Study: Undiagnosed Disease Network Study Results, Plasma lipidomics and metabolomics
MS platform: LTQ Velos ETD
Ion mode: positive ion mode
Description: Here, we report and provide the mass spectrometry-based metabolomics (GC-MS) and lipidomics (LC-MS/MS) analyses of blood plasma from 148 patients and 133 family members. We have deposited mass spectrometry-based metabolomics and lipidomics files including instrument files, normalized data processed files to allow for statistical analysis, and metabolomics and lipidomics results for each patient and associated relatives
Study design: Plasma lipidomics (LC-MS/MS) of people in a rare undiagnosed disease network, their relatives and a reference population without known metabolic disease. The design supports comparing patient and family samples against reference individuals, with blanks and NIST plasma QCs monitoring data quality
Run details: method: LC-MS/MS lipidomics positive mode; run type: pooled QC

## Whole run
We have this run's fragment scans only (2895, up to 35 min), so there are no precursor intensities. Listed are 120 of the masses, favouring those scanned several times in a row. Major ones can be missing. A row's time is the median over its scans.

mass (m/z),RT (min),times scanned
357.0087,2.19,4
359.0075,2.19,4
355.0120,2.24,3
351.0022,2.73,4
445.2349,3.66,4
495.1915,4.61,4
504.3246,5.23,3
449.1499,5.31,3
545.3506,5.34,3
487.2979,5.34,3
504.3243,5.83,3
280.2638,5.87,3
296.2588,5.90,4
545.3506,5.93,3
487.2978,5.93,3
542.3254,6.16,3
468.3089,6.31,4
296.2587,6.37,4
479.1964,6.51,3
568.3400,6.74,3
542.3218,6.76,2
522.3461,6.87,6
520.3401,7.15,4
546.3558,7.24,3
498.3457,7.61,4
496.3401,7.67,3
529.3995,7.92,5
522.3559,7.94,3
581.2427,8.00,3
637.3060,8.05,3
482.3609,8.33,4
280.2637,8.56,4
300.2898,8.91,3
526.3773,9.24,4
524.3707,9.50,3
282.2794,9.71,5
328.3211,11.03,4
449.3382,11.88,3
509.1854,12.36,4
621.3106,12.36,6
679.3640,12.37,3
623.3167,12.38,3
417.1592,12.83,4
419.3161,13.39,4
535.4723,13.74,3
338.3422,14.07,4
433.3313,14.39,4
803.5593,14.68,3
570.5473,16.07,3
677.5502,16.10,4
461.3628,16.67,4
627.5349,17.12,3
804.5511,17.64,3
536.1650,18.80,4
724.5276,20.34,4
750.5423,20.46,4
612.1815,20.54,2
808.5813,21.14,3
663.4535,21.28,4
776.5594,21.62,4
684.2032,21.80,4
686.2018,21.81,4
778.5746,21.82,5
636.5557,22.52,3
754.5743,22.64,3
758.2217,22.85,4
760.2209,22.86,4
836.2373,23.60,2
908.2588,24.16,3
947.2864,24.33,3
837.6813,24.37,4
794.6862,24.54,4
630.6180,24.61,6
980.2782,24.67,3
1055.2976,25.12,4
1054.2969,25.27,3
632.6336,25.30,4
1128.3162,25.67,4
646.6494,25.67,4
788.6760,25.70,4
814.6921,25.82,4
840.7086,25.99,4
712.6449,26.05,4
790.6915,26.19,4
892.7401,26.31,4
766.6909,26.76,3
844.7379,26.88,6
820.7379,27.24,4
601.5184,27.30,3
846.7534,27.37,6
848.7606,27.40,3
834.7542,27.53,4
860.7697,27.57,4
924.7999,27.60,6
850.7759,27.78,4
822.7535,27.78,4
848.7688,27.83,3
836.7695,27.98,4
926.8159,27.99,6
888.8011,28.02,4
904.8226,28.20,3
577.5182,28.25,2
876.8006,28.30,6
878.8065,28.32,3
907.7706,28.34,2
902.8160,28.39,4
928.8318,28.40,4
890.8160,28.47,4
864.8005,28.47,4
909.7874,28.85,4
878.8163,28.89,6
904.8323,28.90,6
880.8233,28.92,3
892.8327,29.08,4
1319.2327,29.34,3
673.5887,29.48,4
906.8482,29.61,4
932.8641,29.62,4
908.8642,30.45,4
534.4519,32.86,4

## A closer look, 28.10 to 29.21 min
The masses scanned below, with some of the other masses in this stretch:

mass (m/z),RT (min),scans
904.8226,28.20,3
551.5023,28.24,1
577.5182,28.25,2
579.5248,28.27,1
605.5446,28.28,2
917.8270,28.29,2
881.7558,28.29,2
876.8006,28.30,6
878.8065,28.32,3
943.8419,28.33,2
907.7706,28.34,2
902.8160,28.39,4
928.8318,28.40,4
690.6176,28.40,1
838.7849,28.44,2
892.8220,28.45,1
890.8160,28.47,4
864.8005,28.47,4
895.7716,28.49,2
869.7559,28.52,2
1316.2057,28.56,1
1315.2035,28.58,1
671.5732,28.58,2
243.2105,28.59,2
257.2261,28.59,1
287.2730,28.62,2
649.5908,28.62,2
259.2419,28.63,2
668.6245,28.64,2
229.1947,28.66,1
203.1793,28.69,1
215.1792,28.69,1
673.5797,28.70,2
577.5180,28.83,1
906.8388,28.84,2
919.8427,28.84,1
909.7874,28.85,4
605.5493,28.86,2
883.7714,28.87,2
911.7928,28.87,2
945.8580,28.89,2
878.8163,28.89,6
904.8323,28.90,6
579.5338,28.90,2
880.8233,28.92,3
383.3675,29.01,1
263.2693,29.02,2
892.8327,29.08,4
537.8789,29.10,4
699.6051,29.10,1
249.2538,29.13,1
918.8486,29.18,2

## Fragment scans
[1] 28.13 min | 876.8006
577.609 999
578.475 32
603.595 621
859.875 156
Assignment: The ion is C55H106NO6+. A better scan would help confirm this.

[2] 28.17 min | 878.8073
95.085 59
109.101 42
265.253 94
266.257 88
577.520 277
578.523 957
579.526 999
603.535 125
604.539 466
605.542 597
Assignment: The ion is C55H106NO6+. What was isolated is the M+2 isotope of that ion.

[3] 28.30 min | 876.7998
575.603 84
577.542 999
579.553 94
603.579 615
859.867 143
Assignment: The ion is C55H106NO6+. A better scan would help confirm this.

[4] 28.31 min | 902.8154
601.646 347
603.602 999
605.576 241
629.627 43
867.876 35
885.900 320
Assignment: Best ion formula, uncertain: C57H108NO6+. A better scan would help confirm this.

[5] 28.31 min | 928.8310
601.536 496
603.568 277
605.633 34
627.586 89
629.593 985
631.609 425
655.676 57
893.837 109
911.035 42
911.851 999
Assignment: Best ion formula, uncertain: C59H110NO6+.

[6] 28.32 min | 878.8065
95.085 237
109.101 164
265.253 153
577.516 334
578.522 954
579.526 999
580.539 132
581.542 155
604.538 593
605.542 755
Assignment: Best ion formula, uncertain: C55H106NO6+. What was isolated is the M+2 isotope of that ion.

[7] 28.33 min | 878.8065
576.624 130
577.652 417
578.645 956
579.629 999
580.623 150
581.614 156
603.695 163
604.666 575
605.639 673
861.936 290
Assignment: Best ion formula, uncertain: C55H106NO6+. What was isolated is the M+2 isotope of that ion.

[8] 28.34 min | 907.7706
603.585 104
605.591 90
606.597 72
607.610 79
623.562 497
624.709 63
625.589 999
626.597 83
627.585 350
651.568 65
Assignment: Likely formula C57H104O6 ([M+Na]+, ion C57H104NaO6+). Class: Glycerolipids. A better scan would help confirm this.
Fragment ions: 623.562 = C39H75O5+

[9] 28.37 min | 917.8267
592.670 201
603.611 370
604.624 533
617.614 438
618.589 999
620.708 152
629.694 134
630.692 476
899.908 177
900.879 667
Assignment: Best ion formula, uncertain: C57H109N2O6+. This ion alone may not settle the call.
Fragment ions: 630.692 = C44H88N+; 629.694 = C45H89+; 620.708 = C43H90N+; 603.611 = C41H79O2+

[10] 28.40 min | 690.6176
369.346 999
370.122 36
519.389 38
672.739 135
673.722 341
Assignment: Best ion formula, uncertain: C47H80NO2+. Much of the strong signal is not assigned to this ion.

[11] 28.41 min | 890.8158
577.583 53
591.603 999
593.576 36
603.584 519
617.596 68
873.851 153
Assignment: The ion is C56H108NO6+. A better scan would help confirm this.

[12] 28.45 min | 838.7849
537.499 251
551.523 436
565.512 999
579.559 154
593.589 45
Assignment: The ion is C52H104NO6+. Much of the strong signal is not assigned to this ion.

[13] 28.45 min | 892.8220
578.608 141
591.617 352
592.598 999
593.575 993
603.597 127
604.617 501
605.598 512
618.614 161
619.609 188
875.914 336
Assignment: Best ion formula, uncertain: C56H108NO6+. What was isolated is the M+2 isotope of that ion.

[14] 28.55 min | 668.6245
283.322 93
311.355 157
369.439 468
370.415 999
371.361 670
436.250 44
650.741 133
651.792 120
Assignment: Best ion formula, uncertain: C45H80NO2+. What was isolated is the M+2 isotope of that ion.

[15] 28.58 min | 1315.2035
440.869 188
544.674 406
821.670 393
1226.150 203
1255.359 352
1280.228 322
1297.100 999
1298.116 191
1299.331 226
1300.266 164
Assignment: Best ion formula, uncertain: C90H156NO4+. This ion alone may not settle the call.

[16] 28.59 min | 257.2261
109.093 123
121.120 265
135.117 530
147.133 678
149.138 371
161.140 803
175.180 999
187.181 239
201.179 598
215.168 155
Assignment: The ion is C19H29+. A better scan would help confirm this. Much of the strong signal is not assigned to this ion.

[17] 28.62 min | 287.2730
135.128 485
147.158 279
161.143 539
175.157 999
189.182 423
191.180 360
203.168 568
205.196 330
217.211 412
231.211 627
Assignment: The ion is C21H35+. A better scan would help confirm this. Much of the strong signal is not assigned to this ion.

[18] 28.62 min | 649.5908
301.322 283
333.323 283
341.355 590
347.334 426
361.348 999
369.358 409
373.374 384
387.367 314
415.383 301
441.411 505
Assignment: Best ion formula, uncertain: C45H77O2+. A better scan would help confirm this.

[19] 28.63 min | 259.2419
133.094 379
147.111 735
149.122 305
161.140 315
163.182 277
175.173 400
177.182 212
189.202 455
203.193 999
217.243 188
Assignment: Unknown.

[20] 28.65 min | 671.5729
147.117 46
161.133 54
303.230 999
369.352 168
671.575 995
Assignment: Level 3: C45H76O2 | [M+Na]+ | CE 18:2 or isomer. The chain is known only by its carbons and double bonds.
Fragment ions: 671.575 = C45H76NaO2+ (precursor); 369.352 = C27H45+; 303.230 = C18H32NaO2+; 161.133 = C12H17+

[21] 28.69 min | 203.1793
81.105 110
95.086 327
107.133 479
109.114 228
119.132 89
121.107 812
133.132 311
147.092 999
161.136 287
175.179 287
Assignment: The ion is C15H23+. A better scan would help confirm this. Much of the strong signal is not assigned to this ion.

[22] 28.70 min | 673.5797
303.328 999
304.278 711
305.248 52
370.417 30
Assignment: The ion is C45H76NaO2+. What was isolated is the M+2 isotope of that ion.

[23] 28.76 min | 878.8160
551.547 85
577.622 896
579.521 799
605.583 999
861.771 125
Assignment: The ion is C55H108NO6+.

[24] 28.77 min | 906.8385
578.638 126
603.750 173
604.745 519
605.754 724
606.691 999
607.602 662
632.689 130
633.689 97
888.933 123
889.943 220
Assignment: The ion is C57H110NO6+. What was isolated is the M+2 isotope of that ion.

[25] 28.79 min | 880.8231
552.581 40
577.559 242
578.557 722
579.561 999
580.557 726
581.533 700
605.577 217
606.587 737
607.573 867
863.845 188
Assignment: Best ion formula, uncertain: C55H108NO6+. What was isolated is the M+2 isotope of that ion.

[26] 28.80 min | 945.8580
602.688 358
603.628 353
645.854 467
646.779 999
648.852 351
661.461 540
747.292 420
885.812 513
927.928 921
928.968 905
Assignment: Best ion formula, uncertain: C59H113N2O6+. This ion alone may not settle the call.

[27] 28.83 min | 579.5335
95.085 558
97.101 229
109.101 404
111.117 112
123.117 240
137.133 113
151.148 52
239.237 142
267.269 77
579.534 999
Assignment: Best ion formula, uncertain: C37H71O4+.
Fragment ions: 579.534 = C37H71O4+ (precursor); 267.269 = C18H35O+; 239.237 = C16H31O+; 151.148 = C11H19+; 137.133 = C10H17+; 123.117 = C9H15+; 111.117 = C8H15+; 109.101 = C8H13+; 97.101 = C7H13+; 95.085 = C7H11+

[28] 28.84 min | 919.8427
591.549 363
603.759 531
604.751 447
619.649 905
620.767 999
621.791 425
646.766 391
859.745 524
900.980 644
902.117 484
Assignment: Best ion formula, uncertain: C57H111N2O6+. This ion alone may not settle the call.

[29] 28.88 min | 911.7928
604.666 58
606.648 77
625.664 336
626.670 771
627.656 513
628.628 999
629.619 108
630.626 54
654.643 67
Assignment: Best ion formula, uncertain: C57H106NaO6+. What was isolated is the M+2 isotope of that ion.

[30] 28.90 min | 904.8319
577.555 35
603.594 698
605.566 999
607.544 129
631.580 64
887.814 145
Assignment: Best ion formula, uncertain: C57H110NO6+. A better scan would help confirm this.

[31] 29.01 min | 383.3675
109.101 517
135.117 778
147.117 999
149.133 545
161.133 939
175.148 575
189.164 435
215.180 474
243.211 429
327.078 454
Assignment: The ion is C28H47+. Class: Steroids and steroid derivatives.
Fragment ions: 243.211 = C18H27+; 215.180 = C16H23+; 189.164 = C14H21+; 175.148 = C13H19+; 161.133 = C12H17+; 149.133 = C11H17+; 147.117 = C11H15+; 135.117 = C10H15+; 109.101 = C8H13+

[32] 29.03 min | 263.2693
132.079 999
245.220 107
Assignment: Best ion formula, uncertain: C14H35N2O2+. A better scan would help confirm this. Much of the strong signal is not assigned to this ion.

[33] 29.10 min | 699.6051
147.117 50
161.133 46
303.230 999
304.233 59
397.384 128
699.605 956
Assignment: [M+Na]+ of C47H80O2; probably SE 29:1/18:2, CCCCCC=CCC=CCCCCCCCC(=O)OC1CCC2(C)C(=CCC3C2CCC2(C)C(C(C)CCC(CC)C(C)C)CCC32)C1 or a near isomer.
Fragment ions: 699.605 = C47H80NaO2+ (precursor); 397.384 = C29H49+; 303.230 = C18H32NaO2+; 161.133 = C12H17+; 147.117 = C11H15+

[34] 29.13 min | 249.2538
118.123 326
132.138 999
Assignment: By mass alone: 132.138 C7H18NO+, 118.123 C6H16NO+.

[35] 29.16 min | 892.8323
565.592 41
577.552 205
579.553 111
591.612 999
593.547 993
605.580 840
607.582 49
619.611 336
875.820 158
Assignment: Best ion formula, uncertain: C56H110NO6+.

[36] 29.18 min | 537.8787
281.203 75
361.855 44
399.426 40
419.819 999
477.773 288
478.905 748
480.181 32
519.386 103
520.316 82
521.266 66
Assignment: Reads as inorganic or metal-containing ion.

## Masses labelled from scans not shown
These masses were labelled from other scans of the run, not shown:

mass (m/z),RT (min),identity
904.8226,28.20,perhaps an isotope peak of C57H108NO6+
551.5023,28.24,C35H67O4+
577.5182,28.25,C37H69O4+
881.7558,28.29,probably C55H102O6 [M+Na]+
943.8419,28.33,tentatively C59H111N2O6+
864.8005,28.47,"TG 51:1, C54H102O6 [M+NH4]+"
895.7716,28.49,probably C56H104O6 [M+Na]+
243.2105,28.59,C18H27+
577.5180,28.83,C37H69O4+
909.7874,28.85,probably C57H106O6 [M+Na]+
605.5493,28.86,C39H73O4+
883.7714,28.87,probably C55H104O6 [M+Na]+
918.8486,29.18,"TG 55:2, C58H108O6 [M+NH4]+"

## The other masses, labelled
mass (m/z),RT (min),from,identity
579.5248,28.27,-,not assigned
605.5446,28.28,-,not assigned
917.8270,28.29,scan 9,tentatively C57H109N2O6+
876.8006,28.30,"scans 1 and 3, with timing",probably [M+NH4]+ of the molecule that gives 881.7558 (C55H102O6)
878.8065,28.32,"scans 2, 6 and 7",perhaps an isotope peak of C55H106NO6+
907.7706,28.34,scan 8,probably C57H104O6 [M+Na]+
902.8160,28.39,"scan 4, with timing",probably [M+NH4]+ of the molecule that gives 907.7706 (C57H104O6)
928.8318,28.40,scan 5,tentatively C59H110NO6+
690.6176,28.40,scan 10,tentatively C47H80NO2+ (the spectrum may be mixed)
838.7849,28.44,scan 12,probably C52H104NO6+ (the spectrum may be mixed)
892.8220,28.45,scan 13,perhaps an isotope peak of C56H108NO6+
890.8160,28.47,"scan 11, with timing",probably [M+NH4]+ of the molecule that gives 895.7716 (C56H104O6)
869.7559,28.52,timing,probably [M+Na]+ of the molecule that gives 864.8005 (TG 51:1)
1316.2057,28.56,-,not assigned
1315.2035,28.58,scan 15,tentatively C90H156NO4+
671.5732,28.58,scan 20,"tentatively CE 18:2 or an isomer, C45H76O2 [M+Na]+"
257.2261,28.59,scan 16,probably C19H29+ (the spectrum may be mixed)
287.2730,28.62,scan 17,probably C21H35+ (the spectrum may be mixed)
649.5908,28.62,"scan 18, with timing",probably [M+H]+ of the molecule that gives 671.5732 (tentatively CE 18:2 or an isomer)
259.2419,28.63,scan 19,not assigned
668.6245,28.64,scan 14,perhaps an isotope peak of C45H80NO2+
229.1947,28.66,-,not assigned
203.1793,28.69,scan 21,probably C15H23+ (the spectrum may be mixed)
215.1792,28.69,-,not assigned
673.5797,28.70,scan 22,perhaps an isotope peak of C45H76NaO2+
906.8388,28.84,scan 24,perhaps an isotope peak of C57H110NO6+
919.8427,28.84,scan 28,tentatively C57H111N2O6+
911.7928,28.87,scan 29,perhaps an isotope peak of C57H106NaO6+
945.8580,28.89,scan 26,tentatively C59H113N2O6+
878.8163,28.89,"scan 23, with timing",probably [M+NH4]+ of the molecule that gives 883.7714 (C55H104O6)
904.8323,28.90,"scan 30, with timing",probably [M+NH4]+ of the molecule that gives 909.7874 (C57H106O6)
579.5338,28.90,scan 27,tentatively C37H71O4+
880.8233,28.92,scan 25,perhaps an isotope peak of C55H108NO6+
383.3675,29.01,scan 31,C28H47+
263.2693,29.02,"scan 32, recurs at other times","tentatively C14H35N2O2+ (the spectrum may be mixed) (perhaps background, or a peak's tail)"
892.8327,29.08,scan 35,tentatively C56H110NO6+
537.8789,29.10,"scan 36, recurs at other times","probably an inorganic or metal-containing ion (perhaps background, or a peak's tail)"
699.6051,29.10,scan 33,"likely SE 29:1/18:2 or an isomer, C47H80O2 [M+Na]+"
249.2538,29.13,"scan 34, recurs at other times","not assigned (perhaps background, or a peak's tail)"

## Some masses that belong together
- At 28.29 min, 2 masses probably come from one molecule, C55H102O6: 881.7558 [M+Na]+ and 876.8006 [M+NH4]+.
- At 28.34 min, 2 masses probably come from one molecule, C57H104O6: 907.7706 [M+Na]+ and 902.8160 [M+NH4]+.
- At 28.47 min, 2 masses probably come from one molecule, TG 51:1 (C54H102O6): 864.8005 [M+NH4]+ and 869.7559 [M+Na]+.
- At 28.49 min, 2 masses probably come from one molecule, C56H104O6: 895.7716 [M+Na]+ and 890.8160 [M+NH4]+.
- At 28.58 min, 2 masses probably come from one molecule, tentatively CE 18:2 or an isomer (C45H76O2): 671.5732 [M+Na]+ and 649.5908 [M+H]+.
- At 28.85 min, 2 masses probably come from one molecule, C57H106O6: 909.7874 [M+Na]+ and 904.8323 [M+NH4]+.
- At 28.87 min, 2 masses probably come from one molecule, C55H104O6: 883.7714 [M+Na]+ and 878.8163 [M+NH4]+.